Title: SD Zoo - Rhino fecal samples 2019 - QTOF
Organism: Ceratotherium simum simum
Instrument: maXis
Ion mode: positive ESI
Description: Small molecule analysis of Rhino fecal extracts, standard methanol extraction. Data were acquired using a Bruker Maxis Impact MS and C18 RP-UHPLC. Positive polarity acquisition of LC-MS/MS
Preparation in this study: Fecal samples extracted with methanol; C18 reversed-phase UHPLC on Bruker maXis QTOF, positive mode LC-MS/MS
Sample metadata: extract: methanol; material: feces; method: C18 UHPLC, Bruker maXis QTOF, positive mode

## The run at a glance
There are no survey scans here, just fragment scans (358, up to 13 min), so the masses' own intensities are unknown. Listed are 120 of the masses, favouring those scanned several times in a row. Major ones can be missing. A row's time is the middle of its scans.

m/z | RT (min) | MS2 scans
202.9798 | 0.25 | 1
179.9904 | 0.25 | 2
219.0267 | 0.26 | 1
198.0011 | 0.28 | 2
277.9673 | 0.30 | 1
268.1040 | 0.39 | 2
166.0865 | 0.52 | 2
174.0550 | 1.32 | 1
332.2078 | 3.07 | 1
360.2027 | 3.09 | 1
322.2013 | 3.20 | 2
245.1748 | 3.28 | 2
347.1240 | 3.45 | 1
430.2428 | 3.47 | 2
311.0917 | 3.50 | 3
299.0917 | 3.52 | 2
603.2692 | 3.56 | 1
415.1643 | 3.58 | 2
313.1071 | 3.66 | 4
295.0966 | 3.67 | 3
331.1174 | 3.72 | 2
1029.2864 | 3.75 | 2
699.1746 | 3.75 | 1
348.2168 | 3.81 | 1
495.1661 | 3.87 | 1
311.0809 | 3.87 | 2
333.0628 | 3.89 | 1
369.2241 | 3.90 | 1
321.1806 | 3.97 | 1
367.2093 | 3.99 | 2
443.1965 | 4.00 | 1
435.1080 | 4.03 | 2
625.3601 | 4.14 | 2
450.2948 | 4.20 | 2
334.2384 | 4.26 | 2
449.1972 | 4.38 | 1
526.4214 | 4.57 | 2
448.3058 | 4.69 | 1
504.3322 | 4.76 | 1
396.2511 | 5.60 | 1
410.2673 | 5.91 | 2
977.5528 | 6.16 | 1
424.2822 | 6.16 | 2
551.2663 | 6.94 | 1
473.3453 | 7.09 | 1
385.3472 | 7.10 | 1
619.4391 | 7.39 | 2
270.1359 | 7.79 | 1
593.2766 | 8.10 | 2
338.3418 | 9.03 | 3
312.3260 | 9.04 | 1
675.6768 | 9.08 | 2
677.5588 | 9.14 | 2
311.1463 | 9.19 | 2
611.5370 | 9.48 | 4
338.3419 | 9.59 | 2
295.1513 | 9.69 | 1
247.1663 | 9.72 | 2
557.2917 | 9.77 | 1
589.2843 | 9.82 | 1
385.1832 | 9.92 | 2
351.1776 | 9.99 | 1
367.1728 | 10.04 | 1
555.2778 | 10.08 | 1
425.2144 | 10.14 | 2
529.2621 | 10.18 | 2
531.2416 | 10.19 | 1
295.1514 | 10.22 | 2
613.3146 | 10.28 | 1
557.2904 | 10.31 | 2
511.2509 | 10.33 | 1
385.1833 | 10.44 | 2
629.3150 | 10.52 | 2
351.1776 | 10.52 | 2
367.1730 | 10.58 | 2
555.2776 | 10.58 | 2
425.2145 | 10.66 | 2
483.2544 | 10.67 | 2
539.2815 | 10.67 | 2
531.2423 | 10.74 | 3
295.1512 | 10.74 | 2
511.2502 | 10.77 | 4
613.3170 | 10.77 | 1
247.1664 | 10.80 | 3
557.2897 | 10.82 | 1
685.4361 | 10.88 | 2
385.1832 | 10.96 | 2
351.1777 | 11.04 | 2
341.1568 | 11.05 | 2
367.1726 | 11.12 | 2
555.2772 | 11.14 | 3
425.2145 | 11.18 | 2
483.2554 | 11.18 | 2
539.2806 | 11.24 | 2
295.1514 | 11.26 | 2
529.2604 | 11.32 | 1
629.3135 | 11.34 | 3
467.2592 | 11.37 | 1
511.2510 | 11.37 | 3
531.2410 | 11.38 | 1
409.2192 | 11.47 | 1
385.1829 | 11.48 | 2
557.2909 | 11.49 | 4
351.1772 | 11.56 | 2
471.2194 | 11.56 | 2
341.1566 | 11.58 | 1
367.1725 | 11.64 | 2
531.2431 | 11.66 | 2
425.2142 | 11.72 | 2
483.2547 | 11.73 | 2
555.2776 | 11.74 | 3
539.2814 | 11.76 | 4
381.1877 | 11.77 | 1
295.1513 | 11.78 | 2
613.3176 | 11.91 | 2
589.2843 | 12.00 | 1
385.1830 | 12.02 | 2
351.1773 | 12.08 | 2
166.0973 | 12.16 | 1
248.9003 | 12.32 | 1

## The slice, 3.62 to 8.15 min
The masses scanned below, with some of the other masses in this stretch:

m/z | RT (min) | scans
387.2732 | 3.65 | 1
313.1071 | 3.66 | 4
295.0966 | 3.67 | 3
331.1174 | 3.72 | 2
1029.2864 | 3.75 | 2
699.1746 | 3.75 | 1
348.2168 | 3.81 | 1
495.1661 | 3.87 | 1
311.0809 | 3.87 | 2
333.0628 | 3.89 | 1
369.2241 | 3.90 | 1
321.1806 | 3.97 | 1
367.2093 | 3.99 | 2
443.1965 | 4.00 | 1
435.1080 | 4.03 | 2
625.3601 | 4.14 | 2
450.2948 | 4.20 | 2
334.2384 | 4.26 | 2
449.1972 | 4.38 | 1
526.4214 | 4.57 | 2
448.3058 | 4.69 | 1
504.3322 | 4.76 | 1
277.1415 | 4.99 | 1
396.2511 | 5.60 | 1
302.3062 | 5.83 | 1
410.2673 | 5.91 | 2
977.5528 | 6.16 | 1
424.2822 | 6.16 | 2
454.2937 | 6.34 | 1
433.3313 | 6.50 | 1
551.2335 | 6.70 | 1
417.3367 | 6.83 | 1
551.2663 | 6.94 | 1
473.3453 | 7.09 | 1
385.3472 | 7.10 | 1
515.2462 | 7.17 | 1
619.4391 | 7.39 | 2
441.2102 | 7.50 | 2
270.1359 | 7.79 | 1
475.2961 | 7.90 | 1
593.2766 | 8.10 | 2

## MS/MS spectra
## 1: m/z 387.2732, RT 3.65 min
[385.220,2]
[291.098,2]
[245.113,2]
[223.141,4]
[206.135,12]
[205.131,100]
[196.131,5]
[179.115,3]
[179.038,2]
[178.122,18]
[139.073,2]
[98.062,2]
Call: The ion is C20H36N4NaO2+. (p = 0.98).
Assigned peaks: 178.122 C11H16NO+; 196.131 C9H19NNaO2+; 205.131 C10H18N2NaO+

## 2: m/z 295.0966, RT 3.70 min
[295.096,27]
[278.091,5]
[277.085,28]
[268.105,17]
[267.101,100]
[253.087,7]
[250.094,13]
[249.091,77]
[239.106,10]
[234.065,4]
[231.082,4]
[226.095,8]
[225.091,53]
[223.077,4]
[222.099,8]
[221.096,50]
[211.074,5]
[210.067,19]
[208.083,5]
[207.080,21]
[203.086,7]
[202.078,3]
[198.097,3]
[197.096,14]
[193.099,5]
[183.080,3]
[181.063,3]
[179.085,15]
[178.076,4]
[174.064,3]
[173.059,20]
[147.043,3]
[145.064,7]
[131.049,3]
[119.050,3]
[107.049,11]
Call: The ion is C18H15O4+. (p = 1.00).
Assigned peaks: 107.049 C7H7O+; 145.064 C10H9O+; 173.059 C11H9O2+; 179.085 C14H11+; 197.096 C14H13O+ loss of C4H2O3; 203.086 C16H11+ loss of C2H4O4; 207.080 C15H11O+ loss of C3H4O3; 221.096 C16H13O+ loss of C2H2O3; 225.091 C15H13O2+ loss of C3H2O2; 231.082 C17H11O+ loss of CH2O2 + H2O; 239.106 C16H15O2+ loss of C2O2; 249.091 C17H13O2+ loss of CH2O2; 253.087 C16H13O3+ loss of C2H2O; 267.101 C17H15O3+ loss of CO; 277.085 C18H13O3+ loss of H2O; 295.096 C18H15O4+ (precursor)

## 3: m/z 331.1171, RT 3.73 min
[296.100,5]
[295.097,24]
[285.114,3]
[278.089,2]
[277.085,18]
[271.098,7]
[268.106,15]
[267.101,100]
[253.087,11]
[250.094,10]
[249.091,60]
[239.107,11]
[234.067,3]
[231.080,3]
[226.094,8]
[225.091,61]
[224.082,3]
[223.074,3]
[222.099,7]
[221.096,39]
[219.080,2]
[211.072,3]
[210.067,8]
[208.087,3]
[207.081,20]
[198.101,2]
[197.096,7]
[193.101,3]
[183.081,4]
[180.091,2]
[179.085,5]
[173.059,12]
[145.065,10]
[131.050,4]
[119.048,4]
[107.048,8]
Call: Ion C18H19O6+, likely [M+H]+ of C18H18O6; structure open. (p = 1.00).
Assigned peaks: 107.048 C7H7O+; 145.065 C10H9O+; 173.059 C11H9O2+; 179.085 C14H11+; 197.096 C14H13O+; 207.081 C15H11O+; 221.096 C16H13O+; 225.091 C15H13O2+; 239.107 C16H15O2+ loss of C2H4O4; 249.091 C17H13O2+; 253.087 C16H13O3+ loss of C2H6O3; 267.101 C17H15O3+ loss of CH2O2 + H2O; 271.098 C16H15O4+ loss of C2H4O2; 277.085 C18H13O3+ loss of 3 H2O; 295.097 C18H15O4+ loss of 2 H2O

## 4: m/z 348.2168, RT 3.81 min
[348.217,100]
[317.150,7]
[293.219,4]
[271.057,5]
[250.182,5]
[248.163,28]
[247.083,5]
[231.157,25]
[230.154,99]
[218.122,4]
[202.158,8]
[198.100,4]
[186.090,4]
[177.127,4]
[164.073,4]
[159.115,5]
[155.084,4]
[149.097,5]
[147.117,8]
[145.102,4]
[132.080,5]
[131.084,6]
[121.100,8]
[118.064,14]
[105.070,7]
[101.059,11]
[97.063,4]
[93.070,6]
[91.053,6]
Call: The ion is C20H30NO4+. (p = 0.99).
Assigned peaks: 91.053 C7H7+; 93.070 C7H9+; 101.059 C5H9O2+; 105.070 C8H9+; 118.064 C8H8N+; 121.100 C9H13+; 132.080 C9H10N+; 145.102 C11H13+; 147.117 C11H15+; 149.097 C10H13O+; 155.084 C12H11+; 159.115 C12H15+; 177.127 C12H17O+; 186.090 C12H12NO+; 202.158 C14H20N+; 230.154 C15H20NO+; 248.163 C15H22NO2+; 348.217 C20H30NO4+ (precursor)

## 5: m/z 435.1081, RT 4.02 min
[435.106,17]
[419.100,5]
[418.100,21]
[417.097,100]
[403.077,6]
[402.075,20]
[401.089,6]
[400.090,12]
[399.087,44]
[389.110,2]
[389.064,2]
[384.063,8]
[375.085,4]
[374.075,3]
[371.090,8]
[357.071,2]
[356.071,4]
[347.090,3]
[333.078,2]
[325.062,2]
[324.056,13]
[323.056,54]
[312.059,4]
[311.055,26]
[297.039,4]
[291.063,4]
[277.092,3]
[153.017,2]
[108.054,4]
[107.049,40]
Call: Ion C24H19O8+, likely [M+H]+ of C24H18O8; structure open. (p = 0.93).
Assigned peaks: 107.049 C7H7O+; 311.055 C17H11O6+; 323.056 C18H11O6+; 371.090 C23H15O5+ loss of CH2O2 + H2O; 399.087 C24H15O6+ loss of 2 H2O; 417.097 C24H17O7+ loss of H2O; 435.106 C24H19O8+ (precursor)

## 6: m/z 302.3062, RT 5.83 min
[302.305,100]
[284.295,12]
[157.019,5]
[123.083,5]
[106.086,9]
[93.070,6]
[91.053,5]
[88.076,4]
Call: Ion C18H40NO2+, likely [M+H]+ of C18H39NO2; structure open. (p = 0.92).
Assigned peaks: 88.076 C4H10NO+; 93.070 C7H9+; 106.086 C4H12NO2+; 284.295 C18H38NO+ loss of H2O; 302.305 C18H40NO2+ (precursor)
Structure candidates for C18H39NO2 [M+H]+, most likely first: 2,2'-(Tetradecylimino)diethanol, CCCCCCCCCCCCCCN(CCO)CCO (0.49); none of these (0.51)

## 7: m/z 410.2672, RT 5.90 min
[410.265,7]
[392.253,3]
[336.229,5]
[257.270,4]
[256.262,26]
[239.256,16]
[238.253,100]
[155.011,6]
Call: [M+H]+ of LPE O-14:1, C19H40NO6P. (p = 0.93).
Assigned peaks: 155.011 C3H8O5P+; 238.253 C16H32N+; 256.262 C16H34NO+; 336.229 C16H35NO4P+ loss of C3H6O2; 410.265 C19H41NO6P+ (precursor)

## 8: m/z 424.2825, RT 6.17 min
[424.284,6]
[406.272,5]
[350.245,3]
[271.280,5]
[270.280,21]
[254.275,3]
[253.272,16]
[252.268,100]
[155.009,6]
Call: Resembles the [M+H]+ spectrum of LPE O-16:1 (m/z 438.2979); the precursor differs by -CH2. So [M+H]+ of C20H42NO6P. Reads as one CH2 fewer (demethylated form or lower homolog). The link is tentative.
Assigned peaks: 252.268 C17H34N+; 270.280 C17H36NO+; 350.245 C17H37NO4P+ loss of C3H6O2; 406.272 C20H41NO5P+ loss of H2O; 424.284 C20H43NO6P+ (precursor)

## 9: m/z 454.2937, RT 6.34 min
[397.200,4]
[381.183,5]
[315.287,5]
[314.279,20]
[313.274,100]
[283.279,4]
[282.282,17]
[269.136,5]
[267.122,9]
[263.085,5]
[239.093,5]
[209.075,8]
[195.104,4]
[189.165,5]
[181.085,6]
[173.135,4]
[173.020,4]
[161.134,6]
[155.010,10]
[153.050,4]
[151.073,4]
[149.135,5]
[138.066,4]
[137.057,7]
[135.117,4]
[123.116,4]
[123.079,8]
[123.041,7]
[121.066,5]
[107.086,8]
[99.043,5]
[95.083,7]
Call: Level 3: LPE 16:0 | C21H44NO7P | [M+H]+. The spectrum gives chain length, not branching or attachment site.
Assigned peaks: 99.043 C5H7O2+; 107.086 C8H11+; 155.010 C3H8O5P+; 313.274 C19H37O3+; 315.287 C19H39O3+

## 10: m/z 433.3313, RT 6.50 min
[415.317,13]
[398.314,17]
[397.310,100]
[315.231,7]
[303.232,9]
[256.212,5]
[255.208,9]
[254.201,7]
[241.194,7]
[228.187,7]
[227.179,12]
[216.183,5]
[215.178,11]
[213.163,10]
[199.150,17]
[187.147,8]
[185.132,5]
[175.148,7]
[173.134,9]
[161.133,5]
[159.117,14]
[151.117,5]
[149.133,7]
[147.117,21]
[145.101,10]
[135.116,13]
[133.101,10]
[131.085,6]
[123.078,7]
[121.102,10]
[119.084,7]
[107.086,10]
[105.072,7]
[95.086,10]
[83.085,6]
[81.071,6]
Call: The ion is C27H45O4+. (p = 1.00). Class: Steroids and steroid derivatives.
Assigned peaks: 81.071 C6H9+; 83.085 C6H11+; 95.086 C7H11+; 107.086 C8H11+; 121.102 C9H13+; 131.085 C10H11+; 133.101 C10H13+; 135.116 C10H15+; 145.101 C11H13+; 147.117 C11H15+; 149.133 C11H17+; 159.117 C12H15+; 161.133 C12H17+; 173.134 C13H17+; 175.148 C13H19+; 185.132 C14H17+; 187.147 C14H19+; 213.163 C16H21+; 215.178 C16H23+; 227.179 C17H23+; 241.194 C18H25+; 303.232 C20H31O2+; 315.231 C21H31O2+; 397.310 C27H41O2+ loss of 2 H2O

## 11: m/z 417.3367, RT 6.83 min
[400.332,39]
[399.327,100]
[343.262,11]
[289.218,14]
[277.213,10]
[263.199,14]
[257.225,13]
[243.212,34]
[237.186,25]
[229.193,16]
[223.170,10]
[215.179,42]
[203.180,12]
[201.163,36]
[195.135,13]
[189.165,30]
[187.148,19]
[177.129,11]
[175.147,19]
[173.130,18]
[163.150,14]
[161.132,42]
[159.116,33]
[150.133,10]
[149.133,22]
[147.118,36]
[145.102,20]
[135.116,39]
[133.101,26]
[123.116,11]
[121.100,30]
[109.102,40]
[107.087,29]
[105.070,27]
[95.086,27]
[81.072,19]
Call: The ion is C27H45O3+. (p = 1.00). Class: Steroids and steroid derivatives.
Assigned peaks: 95.086 C7H11+; 105.070 C8H9+; 109.102 C8H13+; 121.100 C9H13+; 123.116 C9H15+; 133.101 C10H13+; 135.116 C10H15+; 145.102 C11H13+; 147.118 C11H15+; 149.133 C11H17+; 159.116 C12H15+; 161.132 C12H17+; 175.147 C13H19+; 177.129 C12H17O+; 187.148 C14H19+; 189.165 C14H21+; 201.163 C15H21+; 203.180 C15H23+; 215.179 C16H23+; 223.170 C14H23O2+; 229.193 C17H25+; 237.186 C15H25O2+; 243.212 C18H27+; 257.225 C19H29+; 263.199 C17H27O2+; 289.218 C19H29O2+; 343.262 C23H35O2+ loss of C4H10O; 399.327 C27H43O2+ loss of H2O

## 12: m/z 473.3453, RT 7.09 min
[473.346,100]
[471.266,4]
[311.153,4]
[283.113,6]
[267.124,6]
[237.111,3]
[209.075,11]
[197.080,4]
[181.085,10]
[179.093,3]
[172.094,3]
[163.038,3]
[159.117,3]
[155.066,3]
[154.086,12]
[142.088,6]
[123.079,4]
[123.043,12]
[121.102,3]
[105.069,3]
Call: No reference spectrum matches. No formula scored well. By mass alone: 159.117 C12H15+, 121.102 C9H13+.

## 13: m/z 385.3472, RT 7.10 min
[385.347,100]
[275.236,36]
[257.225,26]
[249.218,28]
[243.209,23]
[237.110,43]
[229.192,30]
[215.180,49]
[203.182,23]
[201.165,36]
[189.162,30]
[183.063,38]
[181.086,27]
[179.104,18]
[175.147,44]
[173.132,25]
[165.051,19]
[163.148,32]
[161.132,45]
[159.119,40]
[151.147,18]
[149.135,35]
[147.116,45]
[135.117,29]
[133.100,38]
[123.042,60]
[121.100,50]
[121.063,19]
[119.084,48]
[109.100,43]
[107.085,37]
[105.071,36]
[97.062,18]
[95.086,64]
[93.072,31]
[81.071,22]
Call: The ion is C27H45O+. (p = 1.00). Class: Steroids and steroid derivatives.
Assigned peaks: 81.071 C6H9+; 95.086 C7H11+; 107.085 C8H11+; 109.100 C8H13+; 119.084 C9H11+; 121.100 C9H13+; 133.100 C10H13+; 135.117 C10H15+; 147.116 C11H15+; 151.147 C11H19+; 161.132 C12H17+; 163.148 C12H19+; 173.132 C13H17+; 175.147 C13H19+; 189.162 C14H21+; 201.165 C15H21+; 215.180 C16H23+; 243.209 C18H27+; 257.225 C19H29+; 275.236 C19H31O+; 385.347 C27H45O+ (precursor)
Structure candidates, most likely first: CC(CO)CCCC(C)C1CCC2=C3CCC4CC(O)CCC4(C)C3CCC21C as [M+H-H2O]+ (0.21); 5beta-Cholestane-3alpha,7alpha,26-triol, CC(CO)CCCC(C)C1CCC2C3C(O)CC4CC(O)CCC4(C)C3CCC12C as [M+H-2H2O]+ (0.07); CC(CO)CCCC(C)C1CCC2C3CC(O)C4CC(O)CCC4(C)C3CCC12C as [M+H-2H2O]+ (0.06); none of these (0.66)

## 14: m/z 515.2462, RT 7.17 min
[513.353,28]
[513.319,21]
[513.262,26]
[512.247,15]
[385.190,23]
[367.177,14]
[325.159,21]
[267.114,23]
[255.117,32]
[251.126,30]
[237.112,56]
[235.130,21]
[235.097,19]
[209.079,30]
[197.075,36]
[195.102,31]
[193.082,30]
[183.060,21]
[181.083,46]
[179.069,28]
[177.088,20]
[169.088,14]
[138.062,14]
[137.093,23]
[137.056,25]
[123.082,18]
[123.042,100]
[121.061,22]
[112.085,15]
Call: Best ion formula, uncertain: C23H40NaO11+. (p = 0.76).
Assigned peaks: 137.093 C7H14NaO+; 177.088 C9H14NaO2+; 235.097 C13H15O4+; 251.126 C12H20NaO4+

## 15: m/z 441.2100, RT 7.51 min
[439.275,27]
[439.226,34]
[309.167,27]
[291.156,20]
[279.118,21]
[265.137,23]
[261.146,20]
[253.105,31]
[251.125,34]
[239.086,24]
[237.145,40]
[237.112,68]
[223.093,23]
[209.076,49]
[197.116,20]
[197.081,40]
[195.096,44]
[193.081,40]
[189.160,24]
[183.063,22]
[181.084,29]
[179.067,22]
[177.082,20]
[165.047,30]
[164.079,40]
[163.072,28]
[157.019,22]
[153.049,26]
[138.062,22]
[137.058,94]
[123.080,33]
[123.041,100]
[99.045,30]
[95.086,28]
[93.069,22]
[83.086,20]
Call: Ion C20H34NaO9+, likely [M+Na]+ of C20H34O9; structure open. A better scan would help confirm this. (p = 0.81).
Assigned peaks: 83.086 C6H11+; 93.069 C7H9+; 95.086 C7H11+; 99.045 C5H7O2+; 123.080 C8H11O+; 163.072 C8H12NaO2+; 237.145 C12H22NaO3+; 251.125 C12H20NaO4+; 261.146 C14H22NaO3+; 279.118 C13H20NaO5+; 291.156 C15H24NaO4+; 309.167 C15H26NaO5+

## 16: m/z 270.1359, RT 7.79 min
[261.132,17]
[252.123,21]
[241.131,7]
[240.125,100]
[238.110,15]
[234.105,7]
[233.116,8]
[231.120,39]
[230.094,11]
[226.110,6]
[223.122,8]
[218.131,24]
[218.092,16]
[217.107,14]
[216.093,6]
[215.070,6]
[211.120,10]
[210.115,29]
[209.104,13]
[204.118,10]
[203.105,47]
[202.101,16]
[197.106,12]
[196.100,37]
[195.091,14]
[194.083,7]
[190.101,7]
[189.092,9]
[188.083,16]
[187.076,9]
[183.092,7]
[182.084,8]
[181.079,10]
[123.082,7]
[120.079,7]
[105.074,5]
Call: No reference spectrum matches. No formula scored well. Neutral losses: CH2O to 240.125, CH4O to 238.110, C2H4O2 to 210.115.

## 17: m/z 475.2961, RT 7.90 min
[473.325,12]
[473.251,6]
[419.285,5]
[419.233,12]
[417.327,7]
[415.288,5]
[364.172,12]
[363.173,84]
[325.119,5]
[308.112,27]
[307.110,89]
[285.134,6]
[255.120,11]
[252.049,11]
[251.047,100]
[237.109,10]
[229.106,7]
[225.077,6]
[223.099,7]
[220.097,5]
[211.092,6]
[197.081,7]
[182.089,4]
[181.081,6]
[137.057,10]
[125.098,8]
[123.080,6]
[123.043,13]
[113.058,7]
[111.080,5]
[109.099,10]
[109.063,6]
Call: Ion C28H44O4P+, likely [M+H]+ of C28H43O4P; structure open. A better scan would help confirm this. (p = 0.79).
Assigned peaks: 111.080 C7H11O+; 123.080 C8H11O+; 251.047 C12H12O4P+; 307.110 C16H20O4P+; 363.173 C20H28O4P+; 419.233 C24H36O4P+ loss of C4H8
Structure candidates for C28H43O4P [M+H]+, most likely first: bis(2,4-ditert-butylphenyl) hydrogen phosphate, CC(C)(C)c1ccc(OP(=O)(O)Oc2ccc(C(C)(C)C)cc2C(C)(C)C)c(C(C)(C)C)c1 (0.36); bis(2,6-ditert-butylphenyl) hydrogen phosphate, CC(C)(C)c1cccc(C(C)(C)C)c1OP(=O)(O)Oc1c(C(C)(C)C)cccc1C(C)(C)C (0.05); bis(4-tert-butylphenyl) 2-ethylhexyl phosphate, CCCCC(CC)COP(=O)(Oc1ccc(C(C)(C)C)cc1)Oc1ccc(C(C)(C)C)cc1 (0.03); CC(C)(C)CC(C)(C)c1ccc(OP(=O)(O)Oc2ccc(C(C)(C)CC(C)(C)C)cc2)cc1 (0.03); none of these (0.53)

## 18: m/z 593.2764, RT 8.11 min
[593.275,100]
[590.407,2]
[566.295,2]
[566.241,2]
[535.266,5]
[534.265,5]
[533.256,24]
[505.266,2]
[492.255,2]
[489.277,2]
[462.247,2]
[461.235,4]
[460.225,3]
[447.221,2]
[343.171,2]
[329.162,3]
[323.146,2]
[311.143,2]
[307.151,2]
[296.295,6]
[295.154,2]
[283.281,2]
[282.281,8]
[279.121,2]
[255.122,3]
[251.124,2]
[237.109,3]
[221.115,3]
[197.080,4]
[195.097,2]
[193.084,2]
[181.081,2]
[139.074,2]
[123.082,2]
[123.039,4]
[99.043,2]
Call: Best ion formula, uncertain: C32H42NaO9+. A better scan would help confirm this. (p = 0.69).
Assigned peaks: 99.043 C5H7O2+; 139.074 C6H12NaO2+; 221.115 C11H18NaO3+; 251.124 C12H20NaO4+; 307.151 C15H24NaO5+; 311.143 C23H19O+; 323.146 C15H24NaO6+; 329.162 C16H25O7+; 461.235 C29H33O5+; 533.256 C32H37O7+; 593.275 C32H42NaO9+ (precursor)

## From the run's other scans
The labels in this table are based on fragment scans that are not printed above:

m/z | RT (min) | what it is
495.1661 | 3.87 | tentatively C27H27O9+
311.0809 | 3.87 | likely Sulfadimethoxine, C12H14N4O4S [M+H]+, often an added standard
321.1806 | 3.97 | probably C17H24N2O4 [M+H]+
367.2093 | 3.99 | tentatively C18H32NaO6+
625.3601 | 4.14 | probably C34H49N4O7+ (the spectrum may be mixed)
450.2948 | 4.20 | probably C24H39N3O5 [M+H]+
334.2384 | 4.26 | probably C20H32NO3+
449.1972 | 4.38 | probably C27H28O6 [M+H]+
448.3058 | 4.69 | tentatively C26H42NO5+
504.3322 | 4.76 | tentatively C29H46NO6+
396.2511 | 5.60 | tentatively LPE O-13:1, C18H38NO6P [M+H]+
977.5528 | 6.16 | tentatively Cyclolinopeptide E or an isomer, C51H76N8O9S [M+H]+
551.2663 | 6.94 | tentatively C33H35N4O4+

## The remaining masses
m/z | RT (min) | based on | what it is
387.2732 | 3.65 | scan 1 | C20H36N4NaO2+
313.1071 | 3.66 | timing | probably [M+H-H2O]+ of the molecule that gives 331.1174 (C18H18O6)
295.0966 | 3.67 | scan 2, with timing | probably [M+H-2H2O]+ of the molecule that gives 331.1174 (C18H18O6)
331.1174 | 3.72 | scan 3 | probably C18H18O6 [M+H]+
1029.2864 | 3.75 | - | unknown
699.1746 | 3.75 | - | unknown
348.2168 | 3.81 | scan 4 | C20H30NO4+
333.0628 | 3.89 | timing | probably [M+Na]+ of the molecule that gives 311.0809 (likely Sulfadimethoxine), often an added standard
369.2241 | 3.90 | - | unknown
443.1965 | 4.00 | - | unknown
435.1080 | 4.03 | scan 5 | probably C24H18O8 [M+H]+
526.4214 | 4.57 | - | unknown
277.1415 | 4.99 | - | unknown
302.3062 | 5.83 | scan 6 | probably C18H39NO2 [M+H]+
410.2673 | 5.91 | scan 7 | LPE O-14:1, C19H40NO6P [M+H]+
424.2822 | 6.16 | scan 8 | probably C20H42NO6P [M+H]+
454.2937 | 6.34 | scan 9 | LPE 16:0, C21H44NO7P [M+H]+
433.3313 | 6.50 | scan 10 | C27H45O4+
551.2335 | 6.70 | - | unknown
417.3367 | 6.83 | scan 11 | C27H45O3+
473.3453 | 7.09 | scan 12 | unknown
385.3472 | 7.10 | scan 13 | C27H45O+
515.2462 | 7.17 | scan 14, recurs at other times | tentatively C23H40NaO11+ (perhaps background, or a peak's tail)
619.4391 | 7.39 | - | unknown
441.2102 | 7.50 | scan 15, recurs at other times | probably C20H34O9 [M+Na]+ (perhaps background, or a peak's tail)
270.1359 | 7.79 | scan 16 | unknown
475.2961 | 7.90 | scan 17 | probably C28H43O4P [M+H]+
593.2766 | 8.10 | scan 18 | tentatively C32H42NaO9+

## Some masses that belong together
- At 3.72 min, 3 masses probably come from one molecule, C18H18O6: 331.1174 [M+H]+, 313.1071 [M+H-H2O]+ and 295.0966 [M+H-2H2O]+.
- At 3.87 min, 2 masses probably come from one molecule, likely Sulfadimethoxine (C12H14N4O4S), often an added standard: 311.0809 [M+H]+ and 333.0628 [M+Na]+.